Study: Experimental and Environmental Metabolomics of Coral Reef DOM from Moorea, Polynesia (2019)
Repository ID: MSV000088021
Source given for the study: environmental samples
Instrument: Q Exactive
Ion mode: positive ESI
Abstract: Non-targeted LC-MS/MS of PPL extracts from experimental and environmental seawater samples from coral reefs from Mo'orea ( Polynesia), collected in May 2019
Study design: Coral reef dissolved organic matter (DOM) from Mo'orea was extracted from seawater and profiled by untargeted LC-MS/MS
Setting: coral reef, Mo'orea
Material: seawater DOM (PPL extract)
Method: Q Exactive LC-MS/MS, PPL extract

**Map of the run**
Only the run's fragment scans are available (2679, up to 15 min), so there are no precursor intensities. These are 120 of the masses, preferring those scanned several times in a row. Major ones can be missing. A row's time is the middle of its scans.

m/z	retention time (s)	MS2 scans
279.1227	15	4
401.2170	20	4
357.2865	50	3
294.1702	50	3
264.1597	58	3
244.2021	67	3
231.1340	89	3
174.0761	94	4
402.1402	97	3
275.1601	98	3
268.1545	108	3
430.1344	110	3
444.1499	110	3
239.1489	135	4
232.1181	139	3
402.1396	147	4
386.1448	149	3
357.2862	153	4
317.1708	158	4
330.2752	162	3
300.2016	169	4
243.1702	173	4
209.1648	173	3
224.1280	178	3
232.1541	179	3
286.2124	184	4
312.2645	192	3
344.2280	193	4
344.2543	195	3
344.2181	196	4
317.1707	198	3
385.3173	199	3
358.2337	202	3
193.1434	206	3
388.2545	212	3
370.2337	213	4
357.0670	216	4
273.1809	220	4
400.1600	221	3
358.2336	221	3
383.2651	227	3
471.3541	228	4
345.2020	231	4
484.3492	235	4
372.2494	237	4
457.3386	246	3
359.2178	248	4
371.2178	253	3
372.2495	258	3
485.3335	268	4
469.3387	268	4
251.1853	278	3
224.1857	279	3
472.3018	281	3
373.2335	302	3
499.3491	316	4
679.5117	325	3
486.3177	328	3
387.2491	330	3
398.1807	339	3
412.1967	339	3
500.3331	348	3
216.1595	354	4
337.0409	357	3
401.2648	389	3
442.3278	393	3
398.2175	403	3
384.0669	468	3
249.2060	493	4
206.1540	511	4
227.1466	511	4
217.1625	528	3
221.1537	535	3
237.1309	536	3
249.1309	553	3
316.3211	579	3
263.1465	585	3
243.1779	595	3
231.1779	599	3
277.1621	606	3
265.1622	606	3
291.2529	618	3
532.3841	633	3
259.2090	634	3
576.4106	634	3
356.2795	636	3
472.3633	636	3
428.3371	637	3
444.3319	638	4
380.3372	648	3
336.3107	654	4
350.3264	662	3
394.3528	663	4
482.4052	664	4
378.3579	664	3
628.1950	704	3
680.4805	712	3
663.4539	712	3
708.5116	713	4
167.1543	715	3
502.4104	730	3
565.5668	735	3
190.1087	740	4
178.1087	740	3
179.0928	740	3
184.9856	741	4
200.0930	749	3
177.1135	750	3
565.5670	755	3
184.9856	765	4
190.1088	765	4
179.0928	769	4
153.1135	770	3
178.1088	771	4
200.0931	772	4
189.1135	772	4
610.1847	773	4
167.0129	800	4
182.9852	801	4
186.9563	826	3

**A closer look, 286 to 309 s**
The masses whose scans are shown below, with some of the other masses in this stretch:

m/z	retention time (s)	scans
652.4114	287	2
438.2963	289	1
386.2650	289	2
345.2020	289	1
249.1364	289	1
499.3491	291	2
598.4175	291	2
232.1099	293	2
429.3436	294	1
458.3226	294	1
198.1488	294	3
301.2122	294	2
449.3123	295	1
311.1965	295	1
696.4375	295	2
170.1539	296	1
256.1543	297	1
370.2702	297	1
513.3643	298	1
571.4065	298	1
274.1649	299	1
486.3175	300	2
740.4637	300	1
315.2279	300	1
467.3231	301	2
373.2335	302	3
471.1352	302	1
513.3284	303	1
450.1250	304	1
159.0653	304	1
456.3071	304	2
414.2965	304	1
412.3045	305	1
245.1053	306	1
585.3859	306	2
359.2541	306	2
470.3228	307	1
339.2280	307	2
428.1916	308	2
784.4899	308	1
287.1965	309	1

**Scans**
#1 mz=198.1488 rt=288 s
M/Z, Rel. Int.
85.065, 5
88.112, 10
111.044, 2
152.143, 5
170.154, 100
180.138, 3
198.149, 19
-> Composition C11H20NO2+; not identified further. Confidence 1.00.
Peak formulas, by exact mass:
  198.149: C11H20NO2+ precursor
  170.154: C10H20NO+ (loss of CO)
  152.143: C10H18N+ (loss of CH2O2)
  88.112: C5H14N+
  85.065: C5H9O+

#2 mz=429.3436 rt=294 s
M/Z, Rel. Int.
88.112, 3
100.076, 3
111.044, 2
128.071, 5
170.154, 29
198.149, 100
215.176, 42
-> Composition C22H45N4O4+; not identified further. Confidence 1.00. Likely class: Fatty Acyls.
Peak formulas, by exact mass:
  215.176: C11H23N2O2+
  198.149: C11H20NO2+
  170.154: C10H20NO+
  128.071: C6H10NO2+

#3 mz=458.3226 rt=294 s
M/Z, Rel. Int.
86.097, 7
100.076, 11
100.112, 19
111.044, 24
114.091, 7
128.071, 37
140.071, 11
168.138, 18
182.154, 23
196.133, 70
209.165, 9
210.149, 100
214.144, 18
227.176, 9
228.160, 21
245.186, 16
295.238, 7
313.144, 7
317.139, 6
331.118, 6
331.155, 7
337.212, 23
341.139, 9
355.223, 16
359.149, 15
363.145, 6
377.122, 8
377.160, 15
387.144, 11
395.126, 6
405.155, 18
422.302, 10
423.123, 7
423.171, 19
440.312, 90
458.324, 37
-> Likely formula C23H43N3O6 ([M+H]+, ion C23H44N3O6+). A better scan would help confirm this. Confidence 0.84.
Peak formulas, by exact mass:
  458.324: C23H44N3O6+ precursor
  440.312: C23H42N3O5+ (loss of H2O)
  422.302: C23H40N3O4+ (loss of 2 H2O)
  355.223: C18H31N2O5+
  295.238: C17H31N2O2+
  245.186: C12H25N2O3+
  228.160: C12H22NO3+
  227.176: C12H23N2O2+
  214.144: C11H20NO3+
  210.149: C12H20NO2+
  209.165: C12H21N2O+
  196.133: C11H18NO2+
  182.154: C11H20NO+
  168.138: C10H18NO+
  140.071: C7H10NO2+
  128.071: C6H10NO2+
  114.091: C6H12NO+
  111.044: C6H7O2+
  100.112: C6H14N+
  100.076: C5H10NO+
  86.097: C5H12N+

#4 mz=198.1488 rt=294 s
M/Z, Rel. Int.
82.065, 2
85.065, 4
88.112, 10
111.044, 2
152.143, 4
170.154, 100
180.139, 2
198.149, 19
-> Composition C11H20NO2+; not identified further. Confidence 1.00.
Peak formulas, by exact mass:
  198.149: C11H20NO2+ precursor
  170.154: C10H20NO+ (loss of CO)
  152.143: C10H18N+ (loss of CH2O2)
  88.112: C5H14N+
  85.065: C5H9O+

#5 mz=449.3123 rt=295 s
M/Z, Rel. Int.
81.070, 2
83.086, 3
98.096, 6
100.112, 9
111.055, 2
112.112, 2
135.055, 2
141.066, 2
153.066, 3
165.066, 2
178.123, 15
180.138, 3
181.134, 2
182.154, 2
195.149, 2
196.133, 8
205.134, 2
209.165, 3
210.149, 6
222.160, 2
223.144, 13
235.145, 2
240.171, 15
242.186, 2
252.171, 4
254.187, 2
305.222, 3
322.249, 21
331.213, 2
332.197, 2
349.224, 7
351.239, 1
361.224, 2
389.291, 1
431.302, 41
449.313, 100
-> Composition C24H41N4O4+; not identified further. Confidence 0.99.
Peak formulas, by exact mass:
  449.313: C24H41N4O4+ precursor
  431.302: C24H39N4O3+ (loss of H2O)
  361.224: C19H29N4O3+ (loss of C5H12O)
  349.224: C18H29N4O3+
  332.197: C18H26N3O3+
  322.249: C18H32N3O2+
  305.222: C18H29N2O2+
  252.171: C13H22N3O2+
  242.186: C12H24N3O2+
  240.171: C12H22N3O2+
  235.145: C13H19N2O2+
  223.144: C12H19N2O2+
  222.160: C12H20N3O+
  210.149: C12H20NO2+
  209.165: C12H21N2O+
  205.134: C12H17N2O+
  196.133: C11H18NO2+
  195.149: C11H19N2O+
  181.134: C10H17N2O+
  180.138: C11H18NO+
  178.123: C11H16NO+
  165.066: C8H9N2O2+
  153.066: C7H9N2O2+
  141.066: C6H9N2O2+
  135.055: C7H7N2O+
  112.112: C7H14N+
  100.112: C6H14N+
  98.096: C6H12N+
  83.086: C6H11+
  81.070: C6H9+

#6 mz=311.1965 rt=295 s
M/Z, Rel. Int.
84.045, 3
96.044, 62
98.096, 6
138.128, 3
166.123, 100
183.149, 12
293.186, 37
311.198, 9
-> Composition C16H27N2O4+; not identified further. Confidence 0.91.
Peak formulas, by exact mass:
  311.198: C16H27N2O4+ precursor
  293.186: C16H25N2O3+ (loss of H2O)
  183.149: C10H19N2O+
  166.123: C10H16NO+
  98.096: C6H12N+
  96.044: C5H6NO+

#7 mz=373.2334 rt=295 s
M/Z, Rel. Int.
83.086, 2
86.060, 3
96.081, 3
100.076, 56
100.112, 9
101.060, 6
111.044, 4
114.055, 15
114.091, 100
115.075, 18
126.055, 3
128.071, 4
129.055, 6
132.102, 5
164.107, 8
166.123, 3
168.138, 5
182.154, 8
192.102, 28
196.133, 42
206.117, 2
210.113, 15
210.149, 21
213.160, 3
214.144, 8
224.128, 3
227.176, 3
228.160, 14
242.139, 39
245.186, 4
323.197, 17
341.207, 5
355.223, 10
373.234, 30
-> [M+H]+ of C18H32N2O6; a weak lead is O=C(O)CCCCCNC(=O)CCCCC(=O)NCCCCCC(=O)O or something close to it. Confidence 0.51.
Peak formulas, by exact mass:
  373.234: C18H33N2O6+ precursor
  355.223: C18H31N2O5+ (loss of H2O)
  341.207: C17H29N2O5+ (loss of CH4O)
  323.197: C17H27N2O4+
  242.139: C12H20NO4+
  228.160: C12H22NO3+
  214.144: C11H20NO3+
  210.149: C12H20NO2+
  210.113: C11H16NO3+
  196.133: C11H18NO2+
  192.102: C11H14NO2+
  182.154: C11H20NO+
  168.138: C10H18NO+
  164.107: C10H14NO+
  132.102: C6H14NO2+
  129.055: C6H9O3+
  115.075: C6H11O2+
  114.091: C6H12NO+
  114.055: C5H8NO2+
  111.044: C6H7O2+
  101.060: C5H9O2+
  100.112: C6H14N+
  100.076: C5H10NO+

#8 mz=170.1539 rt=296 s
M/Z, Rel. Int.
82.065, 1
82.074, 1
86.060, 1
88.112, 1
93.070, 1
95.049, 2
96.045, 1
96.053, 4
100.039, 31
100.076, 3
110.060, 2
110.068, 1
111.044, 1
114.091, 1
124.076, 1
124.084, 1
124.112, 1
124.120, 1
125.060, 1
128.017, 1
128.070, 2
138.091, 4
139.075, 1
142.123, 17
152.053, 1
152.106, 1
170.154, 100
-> Composition C10H20NO+; not identified further. A better scan would help confirm this.

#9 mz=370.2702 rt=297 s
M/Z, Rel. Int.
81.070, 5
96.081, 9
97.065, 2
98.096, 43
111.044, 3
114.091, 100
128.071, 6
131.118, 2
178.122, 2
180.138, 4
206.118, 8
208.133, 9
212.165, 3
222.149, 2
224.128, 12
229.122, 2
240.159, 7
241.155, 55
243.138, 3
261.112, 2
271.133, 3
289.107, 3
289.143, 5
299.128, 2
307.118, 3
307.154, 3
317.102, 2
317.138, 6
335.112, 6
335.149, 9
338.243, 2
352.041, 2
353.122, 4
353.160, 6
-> Likely formula C19H35N3O4 ([M+H]+, ion C19H36N3O4+). Confidence 0.90.
Peak formulas, by exact mass:
  241.155: C12H21N2O3+
  240.159: C13H22NO3+
  224.128: C12H18NO3+
  208.133: C12H18NO2+
  180.138: C11H18NO+
  128.071: C6H10NO2+
  114.091: C6H12NO+
  98.096: C6H12N+
  96.081: C6H10N+
  81.070: C6H9+

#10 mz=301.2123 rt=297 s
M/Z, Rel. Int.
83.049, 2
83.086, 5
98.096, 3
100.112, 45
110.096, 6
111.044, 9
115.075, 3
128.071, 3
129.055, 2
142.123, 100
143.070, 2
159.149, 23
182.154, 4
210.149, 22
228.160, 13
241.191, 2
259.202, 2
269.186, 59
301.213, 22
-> Likely formula C15H28N2O4 ([M+H]+, ion C15H29N2O4+). Confidence 1.00. Likely class: Fatty Acyls.
Peak formulas, by exact mass:
  301.213: C15H29N2O4+ precursor
  269.186: C14H25N2O3+ (loss of CH4O)
  228.160: C12H22NO3+ (loss of C3H7NO)
  210.149: C12H20NO2+ (loss of C3H9NO2)
  159.149: C8H19N2O+
  142.123: C8H16NO+
  111.044: C6H7O2+
  110.096: C7H12N+
  100.112: C6H14N+
  83.086: C6H11+
Candidates for C15H28N2O4 [M+H]+, with the chance of each:
  CC(=O)NCCCCCCNC(=O)CCCCCC(=O)O (in silico) 0.06
  COC(=O)CCCCC(=O)NCCCCCCNC(C)=O (in silico) 0.06
  something else 0.88

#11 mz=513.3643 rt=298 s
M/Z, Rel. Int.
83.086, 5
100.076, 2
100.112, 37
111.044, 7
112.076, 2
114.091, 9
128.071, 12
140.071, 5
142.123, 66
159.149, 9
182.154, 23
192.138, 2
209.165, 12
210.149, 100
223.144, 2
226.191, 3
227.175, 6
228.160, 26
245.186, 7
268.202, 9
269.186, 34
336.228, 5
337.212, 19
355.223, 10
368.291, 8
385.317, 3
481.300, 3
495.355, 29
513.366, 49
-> Likely formula C26H48N4O6 ([M+H]+, ion C26H49N4O6+). Confidence 0.99. Likely class: Fatty Acyls.
Peak formulas, by exact mass:
  513.366: C26H49N4O6+ precursor
  495.355: C26H47N4O5+ (loss of H2O)
  368.291: C20H38N3O3+
  355.223: C18H31N2O5+
  337.212: C18H29N2O4+
  336.228: C18H30N3O3+
  269.186: C14H25N2O3+
  268.202: C14H26N3O2+
  245.186: C12H25N2O3+
  228.160: C12H22NO3+
  227.175: C12H23N2O2+
  210.149: C12H20NO2+
  209.165: C12H21N2O+
  182.154: C11H20NO+
  159.149: C8H19N2O+
  142.123: C8H16NO+
  140.071: C7H10NO2+
  128.071: C6H10NO2+
  114.091: C6H12NO+
  111.044: C6H7O2+
  100.112: C6H14N+
  83.086: C6H11+

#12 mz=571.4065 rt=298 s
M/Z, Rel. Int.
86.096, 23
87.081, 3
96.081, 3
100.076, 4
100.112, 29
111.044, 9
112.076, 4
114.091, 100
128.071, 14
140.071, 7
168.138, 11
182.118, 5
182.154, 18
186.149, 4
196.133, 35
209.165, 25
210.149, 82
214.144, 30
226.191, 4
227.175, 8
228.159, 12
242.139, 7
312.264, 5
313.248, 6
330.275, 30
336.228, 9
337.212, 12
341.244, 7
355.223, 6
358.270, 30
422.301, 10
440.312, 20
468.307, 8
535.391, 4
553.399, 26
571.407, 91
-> Likely formula C29H54N4O7 ([M+H]+, ion C29H55N4O7+). Confidence 0.95.
Peak formulas, by exact mass:
  571.407: C29H55N4O7+ precursor
  468.307: C24H42N3O6+
  440.312: C23H42N3O5+
  422.301: C23H40N3O4+
  358.270: C18H36N3O4+
  355.223: C18H31N2O5+
  341.244: C18H33N2O4+
  337.212: C18H29N2O4+
  336.228: C18H30N3O3+
  330.275: C17H36N3O3+
  313.248: C17H33N2O3+
  312.264: C17H34N3O2+
  242.139: C12H20NO4+
  228.159: C12H22NO3+
  227.175: C12H23N2O2+
  226.191: C12H24N3O+
  214.144: C11H20NO3+
  210.149: C12H20NO2+
  209.165: C12H21N2O+
  196.133: C11H18NO2+
  182.154: C11H20NO+
  182.118: C10H16NO2+
  168.138: C10H18NO+
  140.071: C7H10NO2+
  128.071: C6H10NO2+
  114.091: C6H12NO+
  111.044: C6H7O2+
  100.112: C6H14N+
  100.076: C5H10NO+
  86.096: C5H12N+

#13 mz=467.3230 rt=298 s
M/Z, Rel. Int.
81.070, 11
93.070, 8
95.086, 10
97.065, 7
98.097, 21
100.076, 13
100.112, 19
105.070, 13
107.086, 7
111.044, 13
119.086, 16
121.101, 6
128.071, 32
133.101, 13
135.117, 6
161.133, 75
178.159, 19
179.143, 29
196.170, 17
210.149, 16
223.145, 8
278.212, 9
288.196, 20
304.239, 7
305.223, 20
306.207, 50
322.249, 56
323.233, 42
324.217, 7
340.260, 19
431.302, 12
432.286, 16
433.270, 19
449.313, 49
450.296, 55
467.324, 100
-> Composition C24H43N4O5+; not identified further. Confidence 0.97.
Peak formulas, by exact mass:
  467.324: C24H43N4O5+ precursor
  450.296: C24H40N3O5+ (loss of NH3)
  449.313: C24H41N4O4+ (loss of H2O)
  432.286: C24H38N3O4+ (loss of H2O + NH3)
  431.302: C24H39N4O3+ (loss of 2 H2O)
  340.260: C18H34N3O3+
  324.217: C18H30NO4+
  323.233: C18H31N2O3+
  322.249: C18H32N3O2+
  306.207: C18H28NO3+
  305.223: C18H29N2O2+
  304.239: C18H30N3O+
  288.196: C18H26NO2+
  278.212: C17H28NO2+
  223.145: C12H19N2O2+
  210.149: C12H20NO2+
  196.170: C12H22NO+
  179.143: C12H19O+
  178.159: C12H20N+
  161.133: C12H17+
  135.117: C10H15+
  133.101: C10H13+
  128.071: C6H10NO2+
  121.101: C9H13+
  119.086: C9H11+
  111.044: C6H7O2+
  107.086: C8H11+
  105.070: C8H9+
  100.112: C6H14N+
  100.076: C5H10NO+
  98.097: C6H12N+
  97.065: C6H9O+
  95.086: C7H11+
  93.070: C7H9+
  81.070: C6H9+

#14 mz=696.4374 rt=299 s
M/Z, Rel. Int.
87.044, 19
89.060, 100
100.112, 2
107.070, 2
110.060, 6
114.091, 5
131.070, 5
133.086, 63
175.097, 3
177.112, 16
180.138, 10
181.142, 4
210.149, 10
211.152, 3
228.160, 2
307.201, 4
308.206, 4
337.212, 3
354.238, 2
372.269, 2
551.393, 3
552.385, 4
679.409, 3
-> Likely HO-PEG15-OH, OCCOCCOCCOCCOCCOCCOCCOCCOCCOCCOCCOCCOCCOCCOCCO (C30H62O16, [M+NH4]+). Confidence 0.86. Likely class: Organooxygen compounds.
Peak formulas, by exact mass:
  210.149: C12H20NO2+
  180.138: C11H18NO+
  177.112: C8H17O4+
  133.086: C6H13O3+
  131.070: C6H11O3+
  89.060: C4H9O2+
  87.044: C4H7O2+
Candidates for C30H62O16 [M+NH4]+, with the chance of each:
  HO-PEG15-OH, OCCOCCOCCOCCOCCOCCOCCOCCOCCOCCOCCOCCOCCOCCOCCO 0.86
  something else 0.14

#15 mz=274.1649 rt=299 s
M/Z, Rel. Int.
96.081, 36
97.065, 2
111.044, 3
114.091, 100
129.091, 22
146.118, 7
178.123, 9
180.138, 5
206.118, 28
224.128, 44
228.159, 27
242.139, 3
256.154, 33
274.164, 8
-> [M+H]+ of C13H23NO5; best candidate, uncertain: 6-[(6-methoxy-6-oxohexyl)amino]-6-oxohexanoic acid, COC(=O)CCCCCNC(=O)CCCCC(=O)O. Confidence 0.67. Likely class: Fatty Acyls.
Peak formulas, by exact mass:
  274.164: C13H24NO5+ precursor
  256.154: C13H22NO4+ (loss of H2O)
  228.159: C12H22NO3+ (loss of CH2O2)
  224.128: C12H18NO3+
  206.118: C12H16NO2+
  180.138: C11H18NO+ (loss of C2H6O4)
  178.123: C11H16NO+
  146.118: C7H16NO2+
  129.091: C7H13O2+
  114.091: C6H12NO+
  96.081: C6H10N+
Candidates for C13H23NO5 [M+H]+, with the chance of each:
  6-[(6-methoxy-6-oxohexyl)amino]-6-oxohexanoic acid, COC(=O)CCCCCNC(=O)CCCCC(=O)O 0.67
  something else 0.33

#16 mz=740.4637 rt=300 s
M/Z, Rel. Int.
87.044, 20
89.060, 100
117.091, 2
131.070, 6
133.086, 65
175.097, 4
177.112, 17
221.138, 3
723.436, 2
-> Likely HO-PEG16-OH, OCCOCCOCCOCCOCCOCCOCCOCCOCCOCCOCCOCCOCCOCCOCCOCCO (C32H66O17, [M+NH4]+). Confidence 0.84. Likely class: Organooxygen compounds.
Peak formulas, by exact mass:
  177.112: C8H17O4+
  133.086: C6H13O3+
  131.070: C6H11O3+
  89.060: C4H9O2+
  87.044: C4H7O2+
Candidates for C32H66O17 [M+NH4]+, with the chance of each:
  HO-PEG16-OH, OCCOCCOCCOCCOCCOCCOCCOCCOCCOCCOCCOCCOCCOCCOCCOCCO 0.84
  something else 0.16

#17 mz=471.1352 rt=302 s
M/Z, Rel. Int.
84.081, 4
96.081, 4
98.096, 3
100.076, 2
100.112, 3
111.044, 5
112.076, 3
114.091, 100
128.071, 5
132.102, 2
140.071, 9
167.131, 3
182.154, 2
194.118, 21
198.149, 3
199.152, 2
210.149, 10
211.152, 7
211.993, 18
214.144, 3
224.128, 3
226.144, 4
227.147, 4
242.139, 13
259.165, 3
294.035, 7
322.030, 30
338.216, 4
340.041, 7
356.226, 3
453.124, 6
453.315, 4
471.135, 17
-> Fragments with one fitting formula: 140.071 C7H10NO2+, 128.071 C6H10NO2+, 114.091 C6H12NO+, 111.044 C6H7O2+. Formula candidates: C21H28ClN2O6S+ 0.24.

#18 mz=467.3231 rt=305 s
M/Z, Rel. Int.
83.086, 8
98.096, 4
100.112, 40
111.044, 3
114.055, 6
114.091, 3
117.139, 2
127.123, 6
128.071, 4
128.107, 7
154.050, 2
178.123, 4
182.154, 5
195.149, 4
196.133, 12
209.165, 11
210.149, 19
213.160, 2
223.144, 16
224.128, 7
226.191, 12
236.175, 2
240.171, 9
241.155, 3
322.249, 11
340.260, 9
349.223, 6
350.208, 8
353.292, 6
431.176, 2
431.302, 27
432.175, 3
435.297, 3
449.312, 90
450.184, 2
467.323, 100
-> Likely formula C24H42N4O5 ([M+H]+, ion C24H43N4O5+). Confidence 0.91.
Peak formulas, by exact mass:
  467.323: C24H43N4O5+ precursor
  449.312: C24H41N4O4+ (loss of H2O)
  431.302: C24H39N4O3+ (loss of 2 H2O)
  353.292: C19H37N4O2+
  350.208: C18H28N3O4+
  349.223: C18H29N4O3+
  340.260: C18H34N3O3+
  322.249: C18H32N3O2+
  240.171: C12H22N3O2+
  226.191: C12H24N3O+
  224.128: C12H18NO3+
  223.144: C12H19N2O2+
  210.149: C12H20NO2+
  209.165: C12H21N2O+
  196.133: C11H18NO2+
  195.149: C11H19N2O+
  182.154: C11H20NO+
  178.123: C11H16NO+
  128.107: C7H14NO+
  128.071: C6H10NO2+
  127.123: C7H15N2+
  114.055: C5H8NO2+
  100.112: C6H14N+
  98.096: C6H12N+
  83.086: C6H11+

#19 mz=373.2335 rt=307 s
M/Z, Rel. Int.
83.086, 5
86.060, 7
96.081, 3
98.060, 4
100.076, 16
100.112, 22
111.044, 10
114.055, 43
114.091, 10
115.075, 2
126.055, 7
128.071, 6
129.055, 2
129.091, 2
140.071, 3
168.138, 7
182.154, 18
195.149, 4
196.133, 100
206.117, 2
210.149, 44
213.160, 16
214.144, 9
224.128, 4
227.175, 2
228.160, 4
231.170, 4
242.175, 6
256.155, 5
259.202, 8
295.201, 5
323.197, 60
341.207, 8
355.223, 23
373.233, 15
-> Likely formula C18H32N2O6 ([M+H]+, ion C18H33N2O6+). Confidence 1.00. Likely class: Carboxylic acids and derivatives.
Peak formulas, by exact mass:
  373.233: C18H33N2O6+ precursor
  355.223: C18H31N2O5+ (loss of H2O)
  341.207: C17H29N2O5+ (loss of CH4O)
  323.197: C17H27N2O4+
  295.201: C16H27N2O3+ (loss of C2H6O3)
  259.202: C13H27N2O3+
  256.155: C13H22NO4+
  242.175: C13H24NO3+
  224.128: C12H18NO3+
  214.144: C11H20NO3+
  213.160: C11H21N2O2+
  210.149: C12H20NO2+
  196.133: C11H18NO2+
  195.149: C11H19N2O+
  182.154: C11H20NO+
  168.138: C10H18NO+
  128.071: C6H10NO2+
  126.055: C6H8NO2+
  114.091: C6H12NO+
  114.055: C5H8NO2+
  111.044: C6H7O2+
  100.112: C6H14N+
  100.076: C5H10NO+
  98.060: C5H8NO+
  86.060: C4H8NO+
  83.086: C6H11+
Candidates for C18H32N2O6 [M+H]+, with the chance of each:
  O=C(O)CCCCC(=O)NCCCCCCNC(=O)CCCCC(=O)O 0.07
  O=C(O)CCCCCC(=O)NCCCCCCNC(=O)CCCC(=O)O (in silico) 0.07
  something else 0.86

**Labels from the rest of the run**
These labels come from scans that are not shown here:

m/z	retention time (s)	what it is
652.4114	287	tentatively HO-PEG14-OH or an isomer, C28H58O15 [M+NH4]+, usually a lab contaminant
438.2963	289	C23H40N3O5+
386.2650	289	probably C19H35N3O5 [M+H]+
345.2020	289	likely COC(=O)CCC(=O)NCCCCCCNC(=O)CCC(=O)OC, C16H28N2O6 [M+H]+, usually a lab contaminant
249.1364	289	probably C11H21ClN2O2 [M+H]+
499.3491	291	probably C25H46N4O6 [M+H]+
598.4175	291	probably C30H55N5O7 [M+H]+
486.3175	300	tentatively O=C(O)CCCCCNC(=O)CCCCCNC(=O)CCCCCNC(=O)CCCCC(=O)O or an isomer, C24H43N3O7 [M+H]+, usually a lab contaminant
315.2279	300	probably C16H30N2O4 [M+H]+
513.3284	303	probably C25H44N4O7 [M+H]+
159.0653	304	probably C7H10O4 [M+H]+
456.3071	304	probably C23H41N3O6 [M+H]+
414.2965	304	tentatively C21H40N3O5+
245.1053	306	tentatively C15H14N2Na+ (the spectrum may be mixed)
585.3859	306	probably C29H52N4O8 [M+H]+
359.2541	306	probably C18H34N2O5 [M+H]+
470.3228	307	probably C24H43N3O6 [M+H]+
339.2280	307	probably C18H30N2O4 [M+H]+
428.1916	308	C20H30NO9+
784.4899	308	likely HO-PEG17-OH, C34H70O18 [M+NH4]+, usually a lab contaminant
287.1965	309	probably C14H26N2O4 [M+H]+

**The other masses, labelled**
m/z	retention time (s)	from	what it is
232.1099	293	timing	probably [M+H-NH3]+ of the molecule that gives 249.1364 (C11H21ClN2O2)
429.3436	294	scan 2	C22H45N4O4+
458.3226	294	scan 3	probably C23H43N3O6 [M+H]+
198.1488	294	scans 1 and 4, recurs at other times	C11H20NO2+ (perhaps background, or a peak's tail)
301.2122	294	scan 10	probably C15H28N2O4 [M+H]+
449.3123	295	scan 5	C24H41N4O4+
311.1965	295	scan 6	C16H27N2O4+
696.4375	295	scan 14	likely HO-PEG15-OH, C30H62O16 [M+NH4]+, usually a lab contaminant
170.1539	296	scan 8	probably C10H20NO+
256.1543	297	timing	probably [M+H-H2O]+ of the molecule that gives 274.1649 (C13H23NO5), usually a lab contaminant
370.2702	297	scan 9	probably C19H35N3O4 [M+H]+
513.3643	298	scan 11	probably C26H48N4O6 [M+H]+
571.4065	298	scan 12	probably C29H54N4O7 [M+H]+
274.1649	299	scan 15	tentatively 6-[(6-methoxy-6-oxohexyl)amino]-6-oxohexanoic acid, C13H23NO5 [M+H]+, usually a lab contaminant
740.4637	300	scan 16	likely HO-PEG16-OH, C32H66O17 [M+NH4]+, usually a lab contaminant
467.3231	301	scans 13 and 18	probably C24H42N4O5 [M+H]+
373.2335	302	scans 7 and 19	tentatively O=C(O)CCCCCNC(=O)CCCCC(=O)NCCCCCC(=O)O or an isomer, C18H32N2O6 [M+H]+, usually a lab contaminant
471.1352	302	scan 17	unlabelled
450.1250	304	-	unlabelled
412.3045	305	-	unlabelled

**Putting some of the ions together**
- At 289 s, 2 masses probably come from one molecule, C11H21ClN2O2: 249.1364 [M+H]+ and 232.1099 [M+H-NH3]+.
- At 299 s, 2 masses probably come from one molecule, tentatively 6-[(6-methoxy-6-oxohexyl)amino]-6-oxohexanoic acid (C13H23NO5), usually a lab contaminant: 274.1649 [M+H]+ and 256.1543 [M+H-H2O]+.